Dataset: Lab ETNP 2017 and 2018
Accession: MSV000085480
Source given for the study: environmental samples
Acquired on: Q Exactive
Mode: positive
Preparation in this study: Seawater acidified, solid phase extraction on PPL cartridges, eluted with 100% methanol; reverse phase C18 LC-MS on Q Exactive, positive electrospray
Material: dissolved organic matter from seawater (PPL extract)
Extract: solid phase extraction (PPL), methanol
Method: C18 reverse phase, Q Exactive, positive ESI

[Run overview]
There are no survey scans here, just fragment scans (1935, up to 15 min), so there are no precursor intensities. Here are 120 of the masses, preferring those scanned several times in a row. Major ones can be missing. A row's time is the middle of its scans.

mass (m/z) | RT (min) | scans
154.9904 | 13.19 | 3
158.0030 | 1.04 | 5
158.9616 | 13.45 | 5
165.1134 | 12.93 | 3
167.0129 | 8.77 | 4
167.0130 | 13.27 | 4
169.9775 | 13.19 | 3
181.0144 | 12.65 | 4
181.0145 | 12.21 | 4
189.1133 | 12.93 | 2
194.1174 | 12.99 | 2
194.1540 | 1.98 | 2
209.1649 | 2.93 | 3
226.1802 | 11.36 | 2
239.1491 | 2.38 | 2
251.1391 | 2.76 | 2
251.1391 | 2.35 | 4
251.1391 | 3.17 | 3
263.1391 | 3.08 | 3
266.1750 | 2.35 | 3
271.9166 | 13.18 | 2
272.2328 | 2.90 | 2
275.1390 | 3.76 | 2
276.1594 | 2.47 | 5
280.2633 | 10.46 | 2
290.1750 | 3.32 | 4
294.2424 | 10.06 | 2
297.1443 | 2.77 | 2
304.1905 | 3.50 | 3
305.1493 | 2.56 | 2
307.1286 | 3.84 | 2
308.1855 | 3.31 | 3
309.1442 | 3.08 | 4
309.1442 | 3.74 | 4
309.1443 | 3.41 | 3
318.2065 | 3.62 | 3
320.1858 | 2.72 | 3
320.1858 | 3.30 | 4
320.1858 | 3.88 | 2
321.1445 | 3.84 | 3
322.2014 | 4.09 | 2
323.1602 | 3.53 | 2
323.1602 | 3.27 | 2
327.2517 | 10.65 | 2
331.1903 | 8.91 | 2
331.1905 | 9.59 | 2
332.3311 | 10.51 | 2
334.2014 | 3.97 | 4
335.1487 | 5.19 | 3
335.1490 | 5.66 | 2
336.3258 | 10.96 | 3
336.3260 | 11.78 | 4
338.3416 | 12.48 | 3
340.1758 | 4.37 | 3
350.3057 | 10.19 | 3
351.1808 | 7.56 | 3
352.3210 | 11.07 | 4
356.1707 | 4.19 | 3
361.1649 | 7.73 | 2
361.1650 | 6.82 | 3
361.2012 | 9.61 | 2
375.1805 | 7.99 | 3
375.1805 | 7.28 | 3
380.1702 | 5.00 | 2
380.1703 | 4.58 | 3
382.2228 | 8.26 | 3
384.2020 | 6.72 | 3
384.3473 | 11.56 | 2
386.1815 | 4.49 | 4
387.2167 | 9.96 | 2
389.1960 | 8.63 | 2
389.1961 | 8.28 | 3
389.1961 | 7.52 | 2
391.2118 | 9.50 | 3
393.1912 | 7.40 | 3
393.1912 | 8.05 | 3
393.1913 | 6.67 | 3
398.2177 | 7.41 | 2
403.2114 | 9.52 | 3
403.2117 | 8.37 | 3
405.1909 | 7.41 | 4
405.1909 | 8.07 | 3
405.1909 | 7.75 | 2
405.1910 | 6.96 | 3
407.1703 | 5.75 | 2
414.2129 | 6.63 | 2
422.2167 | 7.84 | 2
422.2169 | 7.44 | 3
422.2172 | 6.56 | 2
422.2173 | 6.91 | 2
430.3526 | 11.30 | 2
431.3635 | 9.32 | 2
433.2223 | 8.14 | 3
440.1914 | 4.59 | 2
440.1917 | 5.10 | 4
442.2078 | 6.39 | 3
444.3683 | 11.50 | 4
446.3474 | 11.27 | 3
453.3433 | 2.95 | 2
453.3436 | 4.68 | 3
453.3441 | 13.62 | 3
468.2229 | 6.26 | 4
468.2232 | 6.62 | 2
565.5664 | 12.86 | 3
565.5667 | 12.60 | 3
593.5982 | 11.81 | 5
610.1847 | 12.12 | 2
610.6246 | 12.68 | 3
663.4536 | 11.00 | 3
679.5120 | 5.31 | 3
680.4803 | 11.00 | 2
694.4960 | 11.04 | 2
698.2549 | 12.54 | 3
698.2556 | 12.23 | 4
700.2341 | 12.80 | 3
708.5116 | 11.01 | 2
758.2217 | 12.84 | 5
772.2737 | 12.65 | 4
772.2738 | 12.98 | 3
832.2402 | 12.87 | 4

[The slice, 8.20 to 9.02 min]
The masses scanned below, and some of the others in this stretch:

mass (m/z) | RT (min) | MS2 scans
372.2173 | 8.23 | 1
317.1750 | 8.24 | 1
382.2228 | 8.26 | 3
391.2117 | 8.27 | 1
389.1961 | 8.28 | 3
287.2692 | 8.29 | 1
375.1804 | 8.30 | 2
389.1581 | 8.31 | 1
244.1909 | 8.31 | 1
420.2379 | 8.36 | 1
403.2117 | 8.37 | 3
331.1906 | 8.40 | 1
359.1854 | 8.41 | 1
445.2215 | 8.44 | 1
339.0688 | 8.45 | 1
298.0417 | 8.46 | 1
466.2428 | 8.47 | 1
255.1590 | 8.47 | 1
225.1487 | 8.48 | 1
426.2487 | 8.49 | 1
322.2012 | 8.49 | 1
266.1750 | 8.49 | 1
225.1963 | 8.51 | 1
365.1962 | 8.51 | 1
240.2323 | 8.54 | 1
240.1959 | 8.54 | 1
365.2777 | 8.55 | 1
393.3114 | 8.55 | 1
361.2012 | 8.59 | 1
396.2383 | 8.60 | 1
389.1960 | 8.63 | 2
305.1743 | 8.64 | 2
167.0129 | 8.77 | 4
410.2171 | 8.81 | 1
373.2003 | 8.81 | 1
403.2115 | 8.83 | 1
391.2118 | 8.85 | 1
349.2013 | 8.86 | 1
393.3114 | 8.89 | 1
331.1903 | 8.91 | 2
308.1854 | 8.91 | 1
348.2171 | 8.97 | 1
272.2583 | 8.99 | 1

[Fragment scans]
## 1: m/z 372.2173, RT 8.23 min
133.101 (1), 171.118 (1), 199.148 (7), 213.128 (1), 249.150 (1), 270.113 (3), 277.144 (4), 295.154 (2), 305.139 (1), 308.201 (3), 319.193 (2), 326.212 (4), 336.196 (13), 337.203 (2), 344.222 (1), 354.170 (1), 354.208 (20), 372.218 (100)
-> Composition C22H30NO4+; not identified further.
Assigned peaks: m/z 133.101 C10H13+ | m/z 171.118 C13H15+ | m/z 199.148 C15H19+ | m/z 213.128 C15H17O+ | m/z 270.113 C16H16NO3+ | m/z 277.144 C16H21O4+ (loss of C6H9N) | m/z 308.201 C21H26NO+ (loss of CH2O2 + H2O) | m/z 326.212 C21H28NO2+ (loss of CH2O2) | m/z 336.196 C22H26NO2+ (loss of 2 H2O) | m/z 344.222 C21H30NO3+ (loss of CO) | m/z 354.208 C22H28NO3+ (loss of H2O) | m/z 372.218 C22H30NO4+ precursor

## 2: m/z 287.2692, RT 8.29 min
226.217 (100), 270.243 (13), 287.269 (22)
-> C16H35N2O2+; most likely C16H34N2O2 as [M+H]+. No structure assigned.
Assigned peaks: m/z 226.217 C14H28NO+ (loss of C2H7NO) | m/z 270.243 C16H32NO2+ (loss of NH3) | m/z 287.269 C16H35N2O2+ precursor
Chance of each structure for C16H34N2O2 [M+H]+: 0.23 N-[2-(2-hydroxyethylamino)ethyl]dodecanamide, CCCCCCCCCCCC(=O)NCCNCCO | 0.77 not listed

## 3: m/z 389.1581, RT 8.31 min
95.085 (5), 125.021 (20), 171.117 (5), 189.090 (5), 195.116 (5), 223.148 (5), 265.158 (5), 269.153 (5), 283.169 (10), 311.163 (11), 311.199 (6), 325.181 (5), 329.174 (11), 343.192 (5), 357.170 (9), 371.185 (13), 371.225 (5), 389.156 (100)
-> Low-mass fragments fit 171.117 C13H15+, 95.085 C7H11+.

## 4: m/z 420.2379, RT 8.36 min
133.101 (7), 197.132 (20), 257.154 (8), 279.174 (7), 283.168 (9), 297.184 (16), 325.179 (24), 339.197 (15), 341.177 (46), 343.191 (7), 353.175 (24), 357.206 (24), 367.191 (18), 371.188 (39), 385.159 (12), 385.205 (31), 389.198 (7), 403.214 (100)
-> C23H34NO6+; most likely C23H30O6 as [M+NH4]+. No structure assigned.

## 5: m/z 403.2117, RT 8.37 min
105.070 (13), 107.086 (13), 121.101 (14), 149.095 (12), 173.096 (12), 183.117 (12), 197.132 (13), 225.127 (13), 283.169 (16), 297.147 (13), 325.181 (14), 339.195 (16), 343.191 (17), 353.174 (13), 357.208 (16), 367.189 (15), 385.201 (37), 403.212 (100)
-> Appears at about the same time as scan 4, and the two masses fit one molecule, C23H30O6, as [M+NH4]+ there and [M+H]+ here. So this ion is probably C23H31O6+.
Assigned peaks: m/z 105.070 C8H9+ | m/z 107.086 C8H11+ | m/z 121.101 C9H13+ | m/z 173.096 C12H13O+ | m/z 183.117 C14H15+ | m/z 197.132 C15H17+ | m/z 225.127 C16H17O+ | m/z 283.169 C19H23O2+ | m/z 325.181 C21H25O3+ (loss of C2H6O3) | m/z 339.195 C22H27O3+ (loss of CH2O2 + H2O) | m/z 343.191 C21H27O4+ (loss of C2H4O2) | m/z 353.174 C22H25O4+ | m/z 367.189 C23H27O4+ (loss of 2 H2O) | m/z 385.201 C23H29O5+ (loss of H2O) | m/z 403.212 C23H31O6+ precursor

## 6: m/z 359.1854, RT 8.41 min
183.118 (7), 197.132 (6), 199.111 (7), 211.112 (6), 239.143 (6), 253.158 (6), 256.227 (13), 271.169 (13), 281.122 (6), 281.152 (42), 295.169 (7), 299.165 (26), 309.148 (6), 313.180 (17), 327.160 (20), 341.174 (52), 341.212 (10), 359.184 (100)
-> Composition C21H27O5+; not identified further.
Assigned peaks: m/z 183.118 C14H15+ | m/z 197.132 C15H17+ | m/z 199.111 C14H15O+ | m/z 211.112 C15H15O+ | m/z 239.143 C17H19O+ | m/z 253.158 C18H21O+ | m/z 271.169 C18H23O2+ (loss of C3H4O3) | m/z 295.169 C20H23O2+ (loss of CH2O2 + H2O) | m/z 299.165 C19H23O3+ (loss of C2H4O2) | m/z 309.148 C20H21O3+ | m/z 313.180 C20H25O3+ (loss of CH2O2) | m/z 327.160 C20H23O4+ (loss of CH4O) | m/z 341.174 C21H25O4+ (loss of H2O) | m/z 359.184 C21H27O5+ precursor

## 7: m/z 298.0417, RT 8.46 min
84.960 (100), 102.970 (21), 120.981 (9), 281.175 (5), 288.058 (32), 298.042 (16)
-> Reads as inorganic or metal-containing ion.

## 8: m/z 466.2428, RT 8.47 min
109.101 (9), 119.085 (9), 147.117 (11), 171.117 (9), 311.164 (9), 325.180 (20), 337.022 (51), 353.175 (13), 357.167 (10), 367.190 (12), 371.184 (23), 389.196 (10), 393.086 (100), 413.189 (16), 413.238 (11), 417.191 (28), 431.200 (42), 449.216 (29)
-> C24H36NO8+; most likely C24H32O8 as [M+NH4]+. No structure assigned.

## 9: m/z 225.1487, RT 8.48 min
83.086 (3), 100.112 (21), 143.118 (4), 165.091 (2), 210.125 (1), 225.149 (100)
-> Composition C13H21O3+; not identified further. This scan alone may not settle the call.

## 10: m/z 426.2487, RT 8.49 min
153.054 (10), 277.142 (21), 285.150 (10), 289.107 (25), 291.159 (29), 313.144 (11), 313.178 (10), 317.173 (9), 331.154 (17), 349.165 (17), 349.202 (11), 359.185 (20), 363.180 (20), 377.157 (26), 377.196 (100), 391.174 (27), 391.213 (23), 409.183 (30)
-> C22H36NO7+; most likely C22H32O7 as [M+NH4]+. No structure assigned.
Assigned peaks: m/z 153.054 C8H9O3+ | m/z 277.142 C16H21O4+ | m/z 291.159 C17H23O4+ | m/z 313.144 C19H21O4+ | m/z 313.178 C20H25O3+ | m/z 331.154 C19H23O5+ | m/z 349.165 C19H25O6+ | m/z 349.202 C20H29O5+ (loss of C2H7NO2) | m/z 359.185 C21H27O5+ | m/z 363.180 C20H27O6+ | m/z 377.196 C21H29O6+ | m/z 391.213 C22H31O6+ (loss of H2O + NH3)

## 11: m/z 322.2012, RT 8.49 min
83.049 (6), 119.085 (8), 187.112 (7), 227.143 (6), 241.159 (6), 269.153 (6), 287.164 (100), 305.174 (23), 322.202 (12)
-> C18H28NO4+; most likely C18H24O4 as [M+NH4]+. No structure assigned.
Assigned peaks: m/z 83.049 C5H7O+ | m/z 119.085 C9H11+ | m/z 187.112 C13H15O+ | m/z 227.143 C16H19O+ | m/z 241.159 C17H21O+ | m/z 269.153 C18H21O2+ (loss of 2 H2O + NH3) | m/z 287.164 C18H23O3+ (loss of H2O + NH3) | m/z 305.174 C18H25O4+ (loss of NH3) | m/z 322.202 C18H28NO4+ precursor
Chance of each structure for C18H24O4 [M+NH4]+: 0.14 CC1=CC(=O)C(C)(CCC(=O)O)C2C3CC4CC12CC4(C)O3 | 0.13 CC(C=CC1(O)C(C)=C(C2CC2)C(=O)CC1(C)C)=CC(=O)O | 0.06 C=CCC1=C(C)C(O)(C=CC(C)=CC(=O)O)C(C)(C)CC1=O | 0.06 CC12CCC34CC3(CC(=O)O)C(=O)CCC4C1(C)CCC2=O | 0.61 not listed

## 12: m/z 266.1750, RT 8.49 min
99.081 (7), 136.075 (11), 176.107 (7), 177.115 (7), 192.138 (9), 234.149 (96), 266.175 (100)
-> Composition C15H24NO3+; not identified further.
Assigned peaks: m/z 99.081 C6H11O+ | m/z 136.075 C8H10NO+ | m/z 176.107 C11H14NO+ (loss of C4H10O2) | m/z 192.138 C12H18NO+ (loss of C3H6O2) | m/z 234.149 C14H20NO2+ (loss of CH4O) | m/z 266.175 C15H24NO3+ precursor

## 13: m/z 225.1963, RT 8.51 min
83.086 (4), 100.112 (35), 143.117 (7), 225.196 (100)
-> Best structure, with high confidence: Dicyclohexylurea, O=C(NC1CCCCC1)NC1CCCCC1 (C13H24N2O, [M+H]+). Class: Organic carbonic acids and derivatives.
Assigned peaks: m/z 83.086 C6H11+ from *C1CCCCC1 | m/z 100.112 C6H14N+ from *NC1CCCCC1 | m/z 143.117 C7H15N2O+ from *NC(=O)NC1CCCCC1 | m/z 225.196 C13H25N2O+ precursor
Chance of each structure for C13H24N2O [M+H]+: 0.97 Dicyclohexylurea, O=C(NC1CCCCC1)NC1CCCCC1 | 0.03 not listed

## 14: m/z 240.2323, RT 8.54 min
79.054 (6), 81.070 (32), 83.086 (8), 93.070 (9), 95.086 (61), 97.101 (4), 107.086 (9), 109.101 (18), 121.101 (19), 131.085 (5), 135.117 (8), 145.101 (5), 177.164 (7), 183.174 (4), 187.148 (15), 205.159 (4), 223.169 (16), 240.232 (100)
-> Composition C15H30NO+; not identified further.
Assigned peaks: m/z 79.054 C6H7+ | m/z 81.070 C6H9+ | m/z 83.086 C6H11+ | m/z 93.070 C7H9+ | m/z 95.086 C7H11+ | m/z 97.101 C7H13+ | m/z 107.086 C8H11+ | m/z 109.101 C8H13+ | m/z 121.101 C9H13+ | m/z 177.164 C13H21+ | m/z 183.174 C12H23O+ (loss of C3H7N) | m/z 240.232 C15H30NO+ precursor

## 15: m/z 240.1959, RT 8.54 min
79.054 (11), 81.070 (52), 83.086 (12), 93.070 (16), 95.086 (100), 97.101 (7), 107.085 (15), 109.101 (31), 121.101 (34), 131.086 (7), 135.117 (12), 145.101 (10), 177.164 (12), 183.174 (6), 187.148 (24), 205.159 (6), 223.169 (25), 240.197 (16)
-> Composition C14H26NO2+; not identified further.
Assigned peaks: m/z 79.054 C6H7+ | m/z 81.070 C6H9+ | m/z 83.086 C6H11+ | m/z 93.070 C7H9+ | m/z 95.086 C7H11+ | m/z 97.101 C7H13+ | m/z 107.085 C8H11+ | m/z 109.101 C8H13+ | m/z 121.101 C9H13+ | m/z 131.086 C10H11+ | m/z 135.117 C10H15+ | m/z 145.101 C11H13+ | m/z 177.164 C13H21+ (loss of CH5NO2) | m/z 183.174 C12H23O+ (loss of C2H3NO) | m/z 187.148 C14H19+ (loss of 2 H2O + NH3) | m/z 205.159 C14H21O+ (loss of H2O + NH3) | m/z 223.169 C14H23O2+ (loss of NH3) | m/z 240.197 C14H26NO2+ precursor

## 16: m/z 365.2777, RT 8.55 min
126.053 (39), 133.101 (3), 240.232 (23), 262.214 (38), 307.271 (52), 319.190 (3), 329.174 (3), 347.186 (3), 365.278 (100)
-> Lauramidopropyl betaine, CCCCCCCCCCCC(=O)NCCC[N+](C)(C)CC(=O)[O-] or a close isomer (C19H38N2O3, [M+Na]+). Class: Carboxylic acids and derivatives.
Assigned peaks: m/z 126.053 C4H9NNaO2+ | m/z 133.101 C10H13+ | m/z 240.232 C15H30NO+ | m/z 262.214 C15H29NNaO+ | m/z 307.271 C17H36N2NaO+ (loss of C2H2O2) | m/z 365.278 C19H38N2NaO3+ precursor

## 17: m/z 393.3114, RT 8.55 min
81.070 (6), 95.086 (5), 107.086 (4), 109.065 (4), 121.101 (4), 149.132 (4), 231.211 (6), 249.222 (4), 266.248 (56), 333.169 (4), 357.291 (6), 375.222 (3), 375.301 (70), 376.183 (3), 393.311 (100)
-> Composition C23H41N2O3+; not identified further.
Assigned peaks: m/z 81.070 C6H9+ | m/z 95.086 C7H11+ | m/z 107.086 C8H11+ | m/z 109.065 C7H9O+ | m/z 121.101 C9H13+ | m/z 149.132 C11H17+ | m/z 231.211 C17H27+ | m/z 249.222 C17H29O+ | m/z 266.248 C17H32NO+ | m/z 357.291 C23H37N2O+ (loss of 2 H2O) | m/z 375.301 C23H39N2O2+ (loss of H2O) | m/z 393.311 C23H41N2O3+ precursor

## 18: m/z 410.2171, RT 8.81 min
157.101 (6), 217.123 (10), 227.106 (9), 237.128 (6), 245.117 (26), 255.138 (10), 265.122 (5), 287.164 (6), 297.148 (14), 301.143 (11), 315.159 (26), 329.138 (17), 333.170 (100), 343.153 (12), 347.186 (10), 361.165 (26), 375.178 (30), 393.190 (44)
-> C21H32NO7+; most likely C21H28O7 as [M+NH4]+. No structure assigned.
Assigned peaks: m/z 157.101 C12H13+ | m/z 217.123 C14H17O2+ | m/z 245.117 C15H17O3+ | m/z 265.122 C18H17O2+ | m/z 287.164 C18H23O3+ | m/z 297.148 C19H21O3+ | m/z 301.143 C18H21O4+ | m/z 315.159 C19H23O4+ | m/z 329.138 C19H21O5+ | m/z 333.170 C19H25O5+ (loss of C2H7NO2) | m/z 343.153 C20H23O5+ | m/z 347.186 C20H27O5+ (loss of CH5NO2) | m/z 361.165 C20H25O6+ | m/z 393.190 C21H29O7+ (loss of NH3)

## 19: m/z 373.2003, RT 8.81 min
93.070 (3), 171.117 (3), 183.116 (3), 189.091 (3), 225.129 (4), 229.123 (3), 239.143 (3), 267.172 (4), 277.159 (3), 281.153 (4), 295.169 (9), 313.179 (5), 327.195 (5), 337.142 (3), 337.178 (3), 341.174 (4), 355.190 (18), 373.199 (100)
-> Composition C22H29O5+; not identified further. Class: Prenol lipids.
Assigned peaks: m/z 93.070 C7H9+ | m/z 171.117 C13H15+ | m/z 183.116 C14H15+ | m/z 189.091 C12H13O2+ | m/z 229.123 C15H17O2+ | m/z 239.143 C17H19O+ | m/z 277.159 C20H21O+ | m/z 281.153 C19H21O2+ (loss of C3H8O3) | m/z 295.169 C20H23O2+ (loss of C2H6O3) | m/z 313.179 C20H25O3+ (loss of C2H4O2) | m/z 327.195 C21H27O3+ (loss of CH2O2) | m/z 341.174 C21H25O4+ (loss of CH4O) | m/z 355.190 C22H27O4+ (loss of H2O) | m/z 373.199 C22H29O5+ precursor

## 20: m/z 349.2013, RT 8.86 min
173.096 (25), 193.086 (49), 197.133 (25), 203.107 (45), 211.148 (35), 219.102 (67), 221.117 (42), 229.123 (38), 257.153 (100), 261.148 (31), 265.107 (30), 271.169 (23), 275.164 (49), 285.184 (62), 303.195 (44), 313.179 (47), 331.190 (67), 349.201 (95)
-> Composition C20H29O5+; not identified further.
Assigned peaks: m/z 173.096 C12H13O+ | m/z 193.086 C11H13O3+ | m/z 197.133 C15H17+ | m/z 203.107 C13H15O2+ | m/z 211.148 C16H19+ | m/z 219.102 C13H15O3+ | m/z 221.117 C13H17O3+ | m/z 229.123 C15H17O2+ | m/z 257.153 C17H21O2+ (loss of C3H8O3) | m/z 261.148 C16H21O3+ (loss of C4H8O2) | m/z 265.107 C14H17O5+ (loss of C6H12) | m/z 271.169 C18H23O2+ (loss of C2H6O3) | m/z 275.164 C17H23O3+ (loss of C3H6O2) | m/z 285.184 C19H25O2+ (loss of CH2O2 + H2O) | m/z 303.195 C19H27O3+ (loss of CH2O2) | m/z 313.179 C20H25O3+ (loss of 2 H2O) | m/z 331.190 C20H27O4+ (loss of H2O) | m/z 349.201 C20H29O5+ precursor

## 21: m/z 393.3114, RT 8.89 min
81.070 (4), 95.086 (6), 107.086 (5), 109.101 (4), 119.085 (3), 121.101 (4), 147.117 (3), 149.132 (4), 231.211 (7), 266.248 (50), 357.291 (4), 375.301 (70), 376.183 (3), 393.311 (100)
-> Composition C23H41N2O3+; not identified further.
Assigned peaks: m/z 81.070 C6H9+ | m/z 95.086 C7H11+ | m/z 107.086 C8H11+ | m/z 109.101 C8H13+ | m/z 119.085 C9H11+ | m/z 121.101 C9H13+ | m/z 147.117 C11H15+ | m/z 149.132 C11H17+ | m/z 231.211 C17H27+ | m/z 266.248 C17H32NO+ | m/z 357.291 C23H37N2O+ (loss of 2 H2O) | m/z 375.301 C23H39N2O2+ (loss of H2O) | m/z 393.311 C23H41N2O3+ precursor

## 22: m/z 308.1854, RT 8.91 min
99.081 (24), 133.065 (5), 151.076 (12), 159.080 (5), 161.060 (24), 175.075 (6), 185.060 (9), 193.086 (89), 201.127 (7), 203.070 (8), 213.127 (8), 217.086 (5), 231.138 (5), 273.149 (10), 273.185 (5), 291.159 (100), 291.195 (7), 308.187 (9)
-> C17H26NO4+; most likely C17H22O4 as [M+NH4]+. No structure assigned.
Assigned peaks: m/z 99.081 C6H11O+ | m/z 133.065 C9H9O+ | m/z 151.076 C9H11O2+ | m/z 159.080 C11H11O+ | m/z 161.060 C10H9O2+ | m/z 175.075 C11H11O2+ | m/z 193.086 C11H13O3+ | m/z 201.127 C14H17O+ | m/z 213.127 C15H17O+ | m/z 231.138 C15H19O2+ (loss of C2H7NO2) | m/z 273.149 C17H21O3+ (loss of H2O + NH3) | m/z 291.159 C17H23O4+ (loss of NH3) | m/z 308.187 C17H26NO4+ precursor

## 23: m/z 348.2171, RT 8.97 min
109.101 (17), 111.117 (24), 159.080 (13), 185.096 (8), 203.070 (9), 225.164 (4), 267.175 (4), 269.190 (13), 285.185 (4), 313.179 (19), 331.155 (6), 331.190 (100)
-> C20H30NO4+; most likely C20H26O4 as [M+NH4]+. No structure assigned.
Assigned peaks: m/z 109.101 C8H13+ | m/z 111.117 C8H15+ | m/z 159.080 C11H11O+ | m/z 185.096 C13H13O+ | m/z 203.070 C12H11O3+ | m/z 225.164 C17H21+ | m/z 267.175 C19H23O+ | m/z 269.190 C19H25O+ (loss of CH5NO3) | m/z 285.185 C19H25O2+ (loss of CH5NO2) | m/z 313.179 C20H25O3+ (loss of H2O + NH3) | m/z 331.190 C20H27O4+ (loss of NH3)

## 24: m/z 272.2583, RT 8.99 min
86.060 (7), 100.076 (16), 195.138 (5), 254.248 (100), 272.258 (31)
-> C16H34NO2+; most likely C16H33NO2 as [M+H]+. No structure assigned.
Assigned peaks: m/z 86.060 C4H8NO+ | m/z 100.076 C5H10NO+ | m/z 254.248 C16H32NO+ (loss of H2O) | m/z 272.258 C16H34NO2+ precursor
Chance of each structure for C16H33NO2 [M+H]+: 0.11 CCCCCCCCCCCCN1CCOC(O)C1 (in silico) | 0.89 not listed

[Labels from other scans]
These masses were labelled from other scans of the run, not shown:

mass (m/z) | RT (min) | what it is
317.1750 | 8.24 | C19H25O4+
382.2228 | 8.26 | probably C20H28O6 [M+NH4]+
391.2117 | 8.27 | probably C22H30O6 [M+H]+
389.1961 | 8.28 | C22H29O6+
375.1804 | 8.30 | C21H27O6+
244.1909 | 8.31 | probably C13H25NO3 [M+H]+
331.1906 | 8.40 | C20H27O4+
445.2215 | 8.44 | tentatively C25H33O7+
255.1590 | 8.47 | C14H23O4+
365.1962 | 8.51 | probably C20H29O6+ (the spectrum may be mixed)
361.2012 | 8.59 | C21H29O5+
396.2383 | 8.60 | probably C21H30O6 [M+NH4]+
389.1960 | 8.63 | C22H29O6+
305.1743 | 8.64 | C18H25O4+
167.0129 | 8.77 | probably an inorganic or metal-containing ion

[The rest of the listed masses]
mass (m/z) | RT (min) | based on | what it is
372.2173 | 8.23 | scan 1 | C22H30NO4+
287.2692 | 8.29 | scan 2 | probably C16H34N2O2 [M+H]+
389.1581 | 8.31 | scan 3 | unlabelled
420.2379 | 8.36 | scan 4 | probably C23H30O6 [M+NH4]+
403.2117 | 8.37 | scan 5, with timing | probably [M+H]+ of the molecule that gives 420.2379 (C23H30O6)
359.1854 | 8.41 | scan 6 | C21H27O5+
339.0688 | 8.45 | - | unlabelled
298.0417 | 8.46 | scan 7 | probably an inorganic or metal-containing ion
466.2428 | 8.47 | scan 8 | probably C24H32O8 [M+NH4]+
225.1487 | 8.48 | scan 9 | probably C13H21O3+
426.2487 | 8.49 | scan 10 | probably C22H32O7 [M+NH4]+
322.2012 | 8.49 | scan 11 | probably C18H24O4 [M+NH4]+
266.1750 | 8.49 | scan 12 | C15H24NO3+
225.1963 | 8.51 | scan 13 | Dicyclohexylurea, C13H24N2O [M+H]+, usually a lab contaminant
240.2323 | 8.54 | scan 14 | C15H30NO+
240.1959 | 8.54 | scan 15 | C14H26NO2+
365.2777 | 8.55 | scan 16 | Lauramidopropyl betaine or an isomer, C19H38N2O3 [M+Na]+, usually a lab contaminant
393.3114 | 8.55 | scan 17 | C23H41N2O3+
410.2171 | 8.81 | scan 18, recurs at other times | probably C21H28O7 [M+NH4]+ (perhaps background, or a peak's tail)
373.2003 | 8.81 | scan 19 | C22H29O5+
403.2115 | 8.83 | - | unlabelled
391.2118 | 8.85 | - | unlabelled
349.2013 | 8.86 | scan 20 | C20H29O5+
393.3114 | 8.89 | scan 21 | C23H41N2O3+
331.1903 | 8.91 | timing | probably [M+H]+ of the molecule that gives 348.2171 (C20H26O4)
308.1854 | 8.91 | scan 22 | probably C17H22O4 [M+NH4]+
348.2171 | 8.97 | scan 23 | probably C20H26O4 [M+NH4]+
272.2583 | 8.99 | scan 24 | probably C16H33NO2 [M+H]+

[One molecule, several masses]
- At 8.36 min, 2 masses probably come from one molecule, C23H30O6: 420.2379 [M+NH4]+ and 403.2117 [M+H]+.
- At 8.97 min, 2 masses probably come from one molecule, C20H26O4: 348.2171 [M+NH4]+ and 331.1903 [M+H]+.